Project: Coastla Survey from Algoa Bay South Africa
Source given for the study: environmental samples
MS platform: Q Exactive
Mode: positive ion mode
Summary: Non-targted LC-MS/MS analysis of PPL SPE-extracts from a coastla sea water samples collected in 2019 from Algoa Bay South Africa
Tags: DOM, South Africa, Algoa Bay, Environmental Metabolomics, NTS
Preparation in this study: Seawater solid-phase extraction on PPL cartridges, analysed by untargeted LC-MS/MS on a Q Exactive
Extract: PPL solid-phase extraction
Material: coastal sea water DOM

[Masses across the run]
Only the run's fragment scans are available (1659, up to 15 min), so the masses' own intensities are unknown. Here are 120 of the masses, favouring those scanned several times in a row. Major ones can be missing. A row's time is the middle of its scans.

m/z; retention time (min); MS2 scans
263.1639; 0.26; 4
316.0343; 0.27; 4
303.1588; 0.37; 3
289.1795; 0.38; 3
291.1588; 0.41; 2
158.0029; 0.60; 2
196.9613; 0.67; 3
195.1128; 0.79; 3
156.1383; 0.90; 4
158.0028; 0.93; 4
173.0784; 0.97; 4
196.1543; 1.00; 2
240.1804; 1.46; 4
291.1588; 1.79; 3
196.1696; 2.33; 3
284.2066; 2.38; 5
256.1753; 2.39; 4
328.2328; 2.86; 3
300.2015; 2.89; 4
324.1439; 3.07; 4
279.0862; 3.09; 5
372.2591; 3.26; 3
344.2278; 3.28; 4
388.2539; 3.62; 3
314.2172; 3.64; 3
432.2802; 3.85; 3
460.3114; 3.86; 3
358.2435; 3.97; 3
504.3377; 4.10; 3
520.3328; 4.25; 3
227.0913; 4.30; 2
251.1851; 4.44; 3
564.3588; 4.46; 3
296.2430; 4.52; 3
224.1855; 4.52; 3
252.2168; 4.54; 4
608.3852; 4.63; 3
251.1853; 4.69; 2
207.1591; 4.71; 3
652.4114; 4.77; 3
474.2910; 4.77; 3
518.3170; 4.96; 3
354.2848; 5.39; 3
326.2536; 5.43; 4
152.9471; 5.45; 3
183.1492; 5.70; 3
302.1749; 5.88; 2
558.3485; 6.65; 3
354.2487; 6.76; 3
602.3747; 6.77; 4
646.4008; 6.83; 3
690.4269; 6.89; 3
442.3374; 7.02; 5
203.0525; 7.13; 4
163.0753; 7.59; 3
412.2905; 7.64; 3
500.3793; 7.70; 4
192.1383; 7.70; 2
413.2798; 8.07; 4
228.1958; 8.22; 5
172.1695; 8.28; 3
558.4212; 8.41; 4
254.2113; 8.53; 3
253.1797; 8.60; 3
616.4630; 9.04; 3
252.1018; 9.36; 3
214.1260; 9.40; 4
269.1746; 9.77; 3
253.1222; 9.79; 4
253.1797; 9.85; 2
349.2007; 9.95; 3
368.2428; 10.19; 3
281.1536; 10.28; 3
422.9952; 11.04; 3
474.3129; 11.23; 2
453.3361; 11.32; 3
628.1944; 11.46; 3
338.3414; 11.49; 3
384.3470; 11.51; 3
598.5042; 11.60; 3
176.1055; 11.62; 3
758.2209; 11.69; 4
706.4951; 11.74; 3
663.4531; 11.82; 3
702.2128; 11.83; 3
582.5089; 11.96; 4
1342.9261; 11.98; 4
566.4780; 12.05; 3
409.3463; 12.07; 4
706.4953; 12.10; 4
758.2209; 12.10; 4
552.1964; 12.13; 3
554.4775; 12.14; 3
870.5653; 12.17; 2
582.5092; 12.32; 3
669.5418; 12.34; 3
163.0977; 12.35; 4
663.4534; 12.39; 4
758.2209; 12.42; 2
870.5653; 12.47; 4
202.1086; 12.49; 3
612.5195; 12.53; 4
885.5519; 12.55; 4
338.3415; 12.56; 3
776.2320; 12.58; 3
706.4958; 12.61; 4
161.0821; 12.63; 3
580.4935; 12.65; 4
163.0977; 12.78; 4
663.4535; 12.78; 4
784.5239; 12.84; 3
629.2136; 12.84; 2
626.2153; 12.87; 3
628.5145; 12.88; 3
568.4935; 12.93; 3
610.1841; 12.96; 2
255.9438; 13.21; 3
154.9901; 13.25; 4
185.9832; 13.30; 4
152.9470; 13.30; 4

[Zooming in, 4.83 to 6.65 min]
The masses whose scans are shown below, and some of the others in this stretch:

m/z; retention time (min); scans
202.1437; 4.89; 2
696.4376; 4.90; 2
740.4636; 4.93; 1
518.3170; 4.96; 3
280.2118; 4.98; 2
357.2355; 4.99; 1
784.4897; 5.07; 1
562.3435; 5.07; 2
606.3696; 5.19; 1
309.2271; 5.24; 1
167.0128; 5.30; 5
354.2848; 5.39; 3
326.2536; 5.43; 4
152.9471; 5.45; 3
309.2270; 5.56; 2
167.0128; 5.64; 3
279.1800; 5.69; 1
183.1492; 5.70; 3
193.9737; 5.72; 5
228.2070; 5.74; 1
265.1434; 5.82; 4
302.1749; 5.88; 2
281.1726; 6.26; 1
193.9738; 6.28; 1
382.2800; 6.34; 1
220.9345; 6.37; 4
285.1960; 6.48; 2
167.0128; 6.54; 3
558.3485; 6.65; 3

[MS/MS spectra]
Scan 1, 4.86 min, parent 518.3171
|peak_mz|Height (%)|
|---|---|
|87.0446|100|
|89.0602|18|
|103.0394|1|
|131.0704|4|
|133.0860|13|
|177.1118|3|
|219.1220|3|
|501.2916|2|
Ion C22H48NO12+, likely [M+NH4]+ of C22H44O12; structure open. Confidence 1.00.
Candidates for C22H44O12 [M+NH4]+, with the chance of each: CC(=O)OCCOCCOCCOCCOCCOCCOCCOCCOCCOCCO (in silico) 0.21 | COC(=O)CCOCCOCCOCCOCCOCCOCCOCCOCCOCCO 0.03 | something else 0.76
Assigned peaks: m/z 133.0860 C6H13O3+ | m/z 131.0704 C6H11O3+ | m/z 89.0602 C4H9O2+ | m/z 87.0446 C4H7O2+

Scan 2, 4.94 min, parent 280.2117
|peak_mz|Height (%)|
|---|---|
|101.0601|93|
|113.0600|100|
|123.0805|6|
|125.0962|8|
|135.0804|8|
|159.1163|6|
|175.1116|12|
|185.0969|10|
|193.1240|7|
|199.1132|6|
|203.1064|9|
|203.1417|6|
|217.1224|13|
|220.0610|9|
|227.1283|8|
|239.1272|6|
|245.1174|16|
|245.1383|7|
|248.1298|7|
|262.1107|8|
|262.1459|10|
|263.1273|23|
Best ion formula, uncertain: C13H30NO5+. Confidence 0.51.
Assigned peaks: m/z 135.0804 C9H11O+ | m/z 125.0962 C8H13O+ | m/z 123.0805 C8H11O+ | m/z 113.0600 C6H9O2+ | m/z 101.0601 C5H9O2+

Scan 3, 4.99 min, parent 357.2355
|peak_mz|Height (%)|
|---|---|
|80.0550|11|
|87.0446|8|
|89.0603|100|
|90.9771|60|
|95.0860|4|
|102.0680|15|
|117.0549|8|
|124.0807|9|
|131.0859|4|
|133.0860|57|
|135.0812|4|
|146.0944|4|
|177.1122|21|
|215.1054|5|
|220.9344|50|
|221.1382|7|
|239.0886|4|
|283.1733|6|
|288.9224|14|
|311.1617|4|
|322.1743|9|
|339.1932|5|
By mass alone: 133.0860 C6H13O3+, 117.0549 C5H9O3+, 89.0603 C4H9O2+, 87.0446 C4H7O2+. Often a marker: 133.0860 (polyethylene glycol unit), 89.0603 (polyethylene glycol unit); isomers are possible.

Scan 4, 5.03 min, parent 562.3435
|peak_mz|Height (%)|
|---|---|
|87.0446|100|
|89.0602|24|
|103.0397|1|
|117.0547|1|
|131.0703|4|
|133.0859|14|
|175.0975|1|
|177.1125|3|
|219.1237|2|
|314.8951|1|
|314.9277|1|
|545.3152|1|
Ion C24H52NO13+, likely [M+NH4]+ of C24H48O13; structure open. Confidence 1.00.
Candidates for C24H48O13 [M+NH4]+, with the chance of each: CC(=O)OCCOCCOCCOCCOCCOCCOCCOCCOCCOCCOCCO (in silico) 0.22 | something else 0.78
Assigned peaks: m/z 133.0859 C6H13O3+ | m/z 131.0703 C6H11O3+ | m/z 89.0602 C4H9O2+ | m/z 87.0446 C4H7O2+

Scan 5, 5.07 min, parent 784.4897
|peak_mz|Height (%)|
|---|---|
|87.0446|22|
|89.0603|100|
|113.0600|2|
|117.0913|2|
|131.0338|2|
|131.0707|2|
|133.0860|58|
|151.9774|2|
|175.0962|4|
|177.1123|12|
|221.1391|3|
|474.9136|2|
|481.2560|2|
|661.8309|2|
Likely HO-PEG17-OH, OCCOCCOCCOCCOCCOCCOCCOCCOCCOCCOCCOCCOCCOCCOCCOCCOCCO (C34H70O18, [M+NH4]+). Confidence 0.87.
Candidates for C34H70O18 [M+NH4]+, with the chance of each: HO-PEG17-OH, OCCOCCOCCOCCOCCOCCOCCOCCOCCOCCOCCOCCOCCOCCOCCOCCOCCO 0.87 | something else 0.13
Assigned peaks: m/z 177.1123 C8H17O4+ | m/z 175.0962 C8H15O4+ | m/z 133.0860 C6H13O3+ | m/z 89.0603 C4H9O2+ | m/z 87.0446 C4H7O2+

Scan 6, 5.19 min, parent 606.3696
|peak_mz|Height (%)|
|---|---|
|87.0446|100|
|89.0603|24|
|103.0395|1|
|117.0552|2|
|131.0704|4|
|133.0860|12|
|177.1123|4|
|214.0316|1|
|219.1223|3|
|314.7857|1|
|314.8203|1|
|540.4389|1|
Ion C26H56NO14+, likely [M+NH4]+ of C26H52O14; structure open. Confidence 1.00.
Candidates for C26H52O14 [M+NH4]+, with the chance of each: CC(=O)OCCOCCOCCOCCOCCOCCOCCOCCOCCOCCOCCOCCO (in silico) 0.23 | something else 0.77
Assigned peaks: m/z 133.0860 C6H13O3+ | m/z 131.0704 C6H11O3+ | m/z 89.0603 C4H9O2+ | m/z 87.0446 C4H7O2+

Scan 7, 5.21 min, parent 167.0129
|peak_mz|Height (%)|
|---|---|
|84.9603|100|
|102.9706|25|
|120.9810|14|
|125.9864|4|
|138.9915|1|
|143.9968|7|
Reads as inorganic or metal-containing ion. Confidence 0.80.

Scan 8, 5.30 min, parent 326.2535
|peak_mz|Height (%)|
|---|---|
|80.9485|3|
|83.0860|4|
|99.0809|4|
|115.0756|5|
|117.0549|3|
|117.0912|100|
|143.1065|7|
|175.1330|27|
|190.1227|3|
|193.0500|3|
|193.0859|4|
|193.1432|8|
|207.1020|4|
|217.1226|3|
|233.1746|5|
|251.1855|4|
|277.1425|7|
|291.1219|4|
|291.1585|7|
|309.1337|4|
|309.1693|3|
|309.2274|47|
[M+NH4]+ of C15H32O6; a weak lead is PPG (5), CC(O)COC(C)COC(C)COC(C)COC(C)CO or something close to it. Confidence 0.54. Class: Organooxygen compounds.
Candidates for C15H32O6 [M+NH4]+, with the chance of each: PPG (5), CC(O)COC(C)COC(C)COC(C)COC(C)CO 0.32 | OCCCOCCCOCCCOCCCOCCCO 0.22 | CC(O)COCC(C)OCC(C)OCC(C)OCC(C)O (in silico) 0.06 | CC(O)COC(C)COCC(C)OCC(C)OCC(C)O 0.04 | CC(O)COCC(C)OC(C)COCC(C)OC(C)CO 0.03 | something else 0.33
Assigned peaks: m/z 309.2274 C15H33O6+ loss of NH3 | m/z 233.1746 C12H25O4+ | m/z 193.1432 C9H21O4+ loss of C6H15NO2 | m/z 175.1330 C9H19O3+ | m/z 143.1065 C8H15O2+ | m/z 117.0912 C6H13O2+ | m/z 115.0756 C6H11O2+

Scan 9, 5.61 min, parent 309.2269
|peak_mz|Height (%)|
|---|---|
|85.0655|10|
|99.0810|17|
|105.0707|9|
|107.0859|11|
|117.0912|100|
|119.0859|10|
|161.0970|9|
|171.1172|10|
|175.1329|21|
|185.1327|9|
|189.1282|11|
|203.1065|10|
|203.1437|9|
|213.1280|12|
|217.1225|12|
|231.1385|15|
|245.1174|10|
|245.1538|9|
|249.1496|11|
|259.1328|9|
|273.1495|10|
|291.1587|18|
Ion C15H33O6+, likely [M+H]+ of C15H32O6; structure open. Confidence 0.80.
Candidates for C15H32O6 [M+H]+, with the chance of each: PPG (5), CC(O)COC(C)COC(C)COC(C)COC(C)CO 0.22 | CC(O)COC(C)COCC(C)OCC(C)OCC(C)O 0.05 | CC(O)COCC(C)OC(C)COCC(C)OC(C)CO 0.04 | something else 0.69
Assigned peaks: m/z 175.1329 C9H19O3+ loss of C6H14O3 | m/z 161.0970 C11H13O+ | m/z 119.0859 C9H11+ | m/z 117.0912 C6H13O2+ loss of C9H20O4 | m/z 107.0859 C8H11+ | m/z 105.0707 C8H9+ | m/z 99.0810 C6H11O+ | m/z 85.0655 C5H9O+

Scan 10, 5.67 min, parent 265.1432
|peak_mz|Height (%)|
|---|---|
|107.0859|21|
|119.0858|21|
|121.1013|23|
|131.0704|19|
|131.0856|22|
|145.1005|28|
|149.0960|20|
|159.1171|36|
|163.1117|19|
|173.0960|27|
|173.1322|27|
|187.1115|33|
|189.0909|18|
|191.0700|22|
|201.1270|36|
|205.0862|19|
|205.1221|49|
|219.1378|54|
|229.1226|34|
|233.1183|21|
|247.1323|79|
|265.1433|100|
Composition C15H21O4+; not identified further. Confidence 1.00.
Candidates, with the chance of each: artemisinin, CC1CCC2C(C)C(=O)OC3OC4(C)CCC1C32OO4 as [M+H-H2O]+ 0.27 | CC1=CC(O)C23OC2(C)CCC2C(C)C(=O)OC2C13 as [M+H]+ 0.03 | something else 0.70
Assigned peaks: m/z 265.1433 precursor | m/z 233.1183 C14H17O3+ loss of CH4O | m/z 229.1226 C15H17O2+ loss of 2 H2O | m/z 219.1378 C14H19O2+ loss of CH2O2 | m/z 205.1221 C13H17O2+ loss of C2H4O2 | m/z 205.0862 C12H13O3+ loss of C3H8O | m/z 201.1270 C14H17O+ loss of CH2O2 + H2O | m/z 191.0700 C11H11O3+ loss of C4H10O | m/z 189.0909 C12H13O2+ loss of C3H8O2 | m/z 187.1115 C13H15O+ loss of C2H6O3 | m/z 173.1322 C13H17+ loss of C2H4O4 | m/z 173.0960 C12H13O+ loss of C3H8O3 | m/z 163.1117 C11H15O+ loss of C4H6O3 | m/z 159.1171 C12H15+ loss of C3H6O4 | m/z 149.0960 C10H13O+ loss of C5H8O3 | m/z 131.0856 C10H11+ loss of C5H10O4 | m/z 131.0704 C6H11O3+ loss of C9H10O | m/z 121.1013 C9H13+ loss of C6H8O4 | m/z 119.0858 C9H11+ loss of C6H10O4 | m/z 107.0859 C8H11+ loss of C7H10O4

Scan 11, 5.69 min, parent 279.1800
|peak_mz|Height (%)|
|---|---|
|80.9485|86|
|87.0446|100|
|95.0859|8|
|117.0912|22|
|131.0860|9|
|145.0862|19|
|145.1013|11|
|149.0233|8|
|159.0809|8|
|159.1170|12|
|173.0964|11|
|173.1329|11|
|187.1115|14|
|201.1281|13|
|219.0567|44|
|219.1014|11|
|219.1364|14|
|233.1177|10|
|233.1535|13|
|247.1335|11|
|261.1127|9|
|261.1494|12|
Best ion formula, uncertain: C13H27O6+. A better scan would help confirm this.

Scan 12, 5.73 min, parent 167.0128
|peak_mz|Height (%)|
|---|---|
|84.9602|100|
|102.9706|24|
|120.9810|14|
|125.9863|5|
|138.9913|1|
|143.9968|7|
Reads as inorganic or metal-containing ion. Confidence 0.80.

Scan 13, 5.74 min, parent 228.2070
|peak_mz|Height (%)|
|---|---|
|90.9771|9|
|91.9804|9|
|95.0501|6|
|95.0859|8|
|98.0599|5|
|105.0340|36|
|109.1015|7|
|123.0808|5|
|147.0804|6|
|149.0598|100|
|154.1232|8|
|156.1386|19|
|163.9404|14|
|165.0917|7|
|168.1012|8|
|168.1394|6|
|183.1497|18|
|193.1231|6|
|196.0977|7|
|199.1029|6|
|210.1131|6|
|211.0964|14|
Best ion formula, uncertain: C12H26N3O+. The call may need more than this one scan.

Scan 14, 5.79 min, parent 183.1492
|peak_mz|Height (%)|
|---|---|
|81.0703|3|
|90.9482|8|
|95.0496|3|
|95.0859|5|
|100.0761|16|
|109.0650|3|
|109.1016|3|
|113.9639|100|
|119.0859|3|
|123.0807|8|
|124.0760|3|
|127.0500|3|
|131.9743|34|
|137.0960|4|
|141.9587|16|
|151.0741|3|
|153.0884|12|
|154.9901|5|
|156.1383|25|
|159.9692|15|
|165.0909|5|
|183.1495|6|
Best ion formula, uncertain: C10H19N2O+. A better scan would help confirm this. Some main peaks are unassigned, so the spectrum may be mixed.

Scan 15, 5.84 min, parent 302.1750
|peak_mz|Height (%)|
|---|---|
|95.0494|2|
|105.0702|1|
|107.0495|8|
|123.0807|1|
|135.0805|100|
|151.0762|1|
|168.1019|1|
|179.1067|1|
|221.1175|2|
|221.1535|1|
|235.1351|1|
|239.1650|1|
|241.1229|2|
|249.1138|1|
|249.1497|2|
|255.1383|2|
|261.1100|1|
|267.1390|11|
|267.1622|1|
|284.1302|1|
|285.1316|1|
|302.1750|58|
Composition C18H24NO3+; not identified further. Confidence 1.00.
Assigned peaks: m/z 302.1750 precursor | m/z 267.1390 C18H19O2+ loss of H2O + NH3 | m/z 135.0805 C9H11O+ loss of C9H13NO2 | m/z 107.0495 C7H7O+ loss of C11H17NO2

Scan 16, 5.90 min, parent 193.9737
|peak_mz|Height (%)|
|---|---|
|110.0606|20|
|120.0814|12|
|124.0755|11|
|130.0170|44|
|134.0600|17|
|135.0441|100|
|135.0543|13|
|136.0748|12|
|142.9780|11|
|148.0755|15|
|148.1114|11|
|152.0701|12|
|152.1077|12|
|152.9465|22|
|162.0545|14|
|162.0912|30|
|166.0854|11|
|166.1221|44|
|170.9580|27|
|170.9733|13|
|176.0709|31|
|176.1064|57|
No confident match or formula.

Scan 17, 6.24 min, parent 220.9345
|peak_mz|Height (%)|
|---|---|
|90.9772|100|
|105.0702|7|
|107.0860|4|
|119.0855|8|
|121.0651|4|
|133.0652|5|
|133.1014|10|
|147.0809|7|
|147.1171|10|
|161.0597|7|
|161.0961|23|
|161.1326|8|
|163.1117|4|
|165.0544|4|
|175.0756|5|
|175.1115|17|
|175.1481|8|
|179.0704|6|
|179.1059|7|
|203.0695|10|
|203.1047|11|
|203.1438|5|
No confident match or formula.

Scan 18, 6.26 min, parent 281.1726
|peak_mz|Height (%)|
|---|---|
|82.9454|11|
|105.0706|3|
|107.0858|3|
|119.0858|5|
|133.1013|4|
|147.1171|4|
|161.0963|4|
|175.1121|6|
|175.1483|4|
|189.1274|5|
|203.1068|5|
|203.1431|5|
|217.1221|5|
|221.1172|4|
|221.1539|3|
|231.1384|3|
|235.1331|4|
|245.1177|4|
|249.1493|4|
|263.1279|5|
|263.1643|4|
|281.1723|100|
No confident match or formula.

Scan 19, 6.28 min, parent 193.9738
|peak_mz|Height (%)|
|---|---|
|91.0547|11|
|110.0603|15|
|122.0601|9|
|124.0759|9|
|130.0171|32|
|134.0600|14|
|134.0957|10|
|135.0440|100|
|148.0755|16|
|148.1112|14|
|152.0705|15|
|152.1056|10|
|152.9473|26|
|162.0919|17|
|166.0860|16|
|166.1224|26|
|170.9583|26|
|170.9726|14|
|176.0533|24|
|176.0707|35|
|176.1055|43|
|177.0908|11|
Not annotated.

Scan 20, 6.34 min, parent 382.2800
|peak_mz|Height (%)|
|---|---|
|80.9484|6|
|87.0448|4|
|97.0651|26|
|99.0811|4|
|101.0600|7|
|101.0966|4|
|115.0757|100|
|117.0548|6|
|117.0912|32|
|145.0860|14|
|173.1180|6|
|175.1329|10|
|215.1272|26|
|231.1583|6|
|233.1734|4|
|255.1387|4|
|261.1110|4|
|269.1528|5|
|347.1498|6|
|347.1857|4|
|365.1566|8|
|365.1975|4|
Ion C18H40NO7+, likely [M+NH4]+ of C18H36O7; structure open. Confidence 0.93.
Candidates for C18H36O7 [M+NH4]+, with the chance of each: CC(O)COC(C)COC(C)COC(C)COC(C)COCC1CO1 (in silico) 0.07 | CC(O)COC(C)COCC(C)OCC(C)OCC1COC(C)(C)O1 0.04 | CC(=O)COCC(C)OCC(C)OCC(C)OCC(C)OCC(C)O (in silico) 0.03 | something else 0.86
Assigned peaks: m/z 175.1329 C9H19O3+ | m/z 173.1180 C9H17O3+ | m/z 145.0860 C7H13O3+ | m/z 117.0912 C6H13O2+ | m/z 117.0548 C5H9O3+ | m/z 115.0757 C6H11O2+ | m/z 101.0600 C5H9O2+ | m/z 99.0811 C6H11O+ | m/z 97.0651 C6H9O+

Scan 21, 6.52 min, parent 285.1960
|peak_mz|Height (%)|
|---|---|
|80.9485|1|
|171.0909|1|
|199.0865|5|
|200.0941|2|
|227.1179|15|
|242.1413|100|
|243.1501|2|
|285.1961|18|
Ion C18H25N2O+, likely [M+H]+ of C18H24N2O; structure open. Confidence 0.96.
Assigned peaks: m/z 285.1961 precursor | m/z 242.1413 C15H18N2O+• | m/z 227.1179 C14H15N2O+ loss of C4H10 | m/z 199.0865 C12H11N2O+ loss of C6H14

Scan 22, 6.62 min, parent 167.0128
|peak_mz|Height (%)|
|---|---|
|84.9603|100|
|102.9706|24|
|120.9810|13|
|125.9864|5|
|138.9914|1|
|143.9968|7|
Reads as inorganic or metal-containing ion. Confidence 0.80.

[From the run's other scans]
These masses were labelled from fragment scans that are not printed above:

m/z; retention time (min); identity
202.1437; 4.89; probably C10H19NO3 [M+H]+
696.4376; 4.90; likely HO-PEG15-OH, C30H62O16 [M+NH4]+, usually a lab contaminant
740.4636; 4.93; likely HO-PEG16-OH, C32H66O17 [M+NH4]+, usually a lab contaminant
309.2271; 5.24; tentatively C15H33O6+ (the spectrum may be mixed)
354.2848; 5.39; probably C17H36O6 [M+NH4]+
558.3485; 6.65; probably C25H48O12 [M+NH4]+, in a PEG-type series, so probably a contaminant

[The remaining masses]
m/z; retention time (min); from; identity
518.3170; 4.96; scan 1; probably C22H44O12 [M+NH4]+, in a PEG-type series, so probably a contaminant
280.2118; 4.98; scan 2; tentatively C13H30NO5+
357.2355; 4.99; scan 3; unknown
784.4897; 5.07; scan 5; likely HO-PEG17-OH, C34H70O18 [M+NH4]+, usually a lab contaminant
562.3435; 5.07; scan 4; probably C24H48O13 [M+NH4]+, in a PEG-type series, so probably a contaminant
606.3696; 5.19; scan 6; probably C26H52O14 [M+NH4]+, in a PEG-type series, so probably a contaminant
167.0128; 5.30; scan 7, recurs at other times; probably an inorganic or metal-containing ion (perhaps background, or a peak's tail)
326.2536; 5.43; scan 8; tentatively PPG (5) or an isomer, C15H32O6 [M+NH4]+, usually a lab contaminant
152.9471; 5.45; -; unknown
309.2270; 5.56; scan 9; probably C15H32O6 [M+H]+
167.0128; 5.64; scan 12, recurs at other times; probably an inorganic or metal-containing ion (perhaps background, or a peak's tail)
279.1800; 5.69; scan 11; tentatively C13H27O6+
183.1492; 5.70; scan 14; tentatively C10H19N2O+ (the spectrum may be mixed)
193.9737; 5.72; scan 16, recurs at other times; unknown (perhaps background, or a peak's tail)
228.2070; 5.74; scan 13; tentatively C12H26N3O+
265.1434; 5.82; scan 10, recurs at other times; C15H21O4+ (perhaps background, or a peak's tail)
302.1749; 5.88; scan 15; C18H24NO3+
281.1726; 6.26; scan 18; unknown
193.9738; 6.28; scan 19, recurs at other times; unknown (perhaps background, or a peak's tail)
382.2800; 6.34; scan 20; probably C18H36O7 [M+NH4]+
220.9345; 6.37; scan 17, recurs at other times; unknown (perhaps background, or a peak's tail)
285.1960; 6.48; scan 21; probably C18H24N2O [M+H]+
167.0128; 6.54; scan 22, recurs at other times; probably an inorganic or metal-containing ion (perhaps background, or a peak's tail)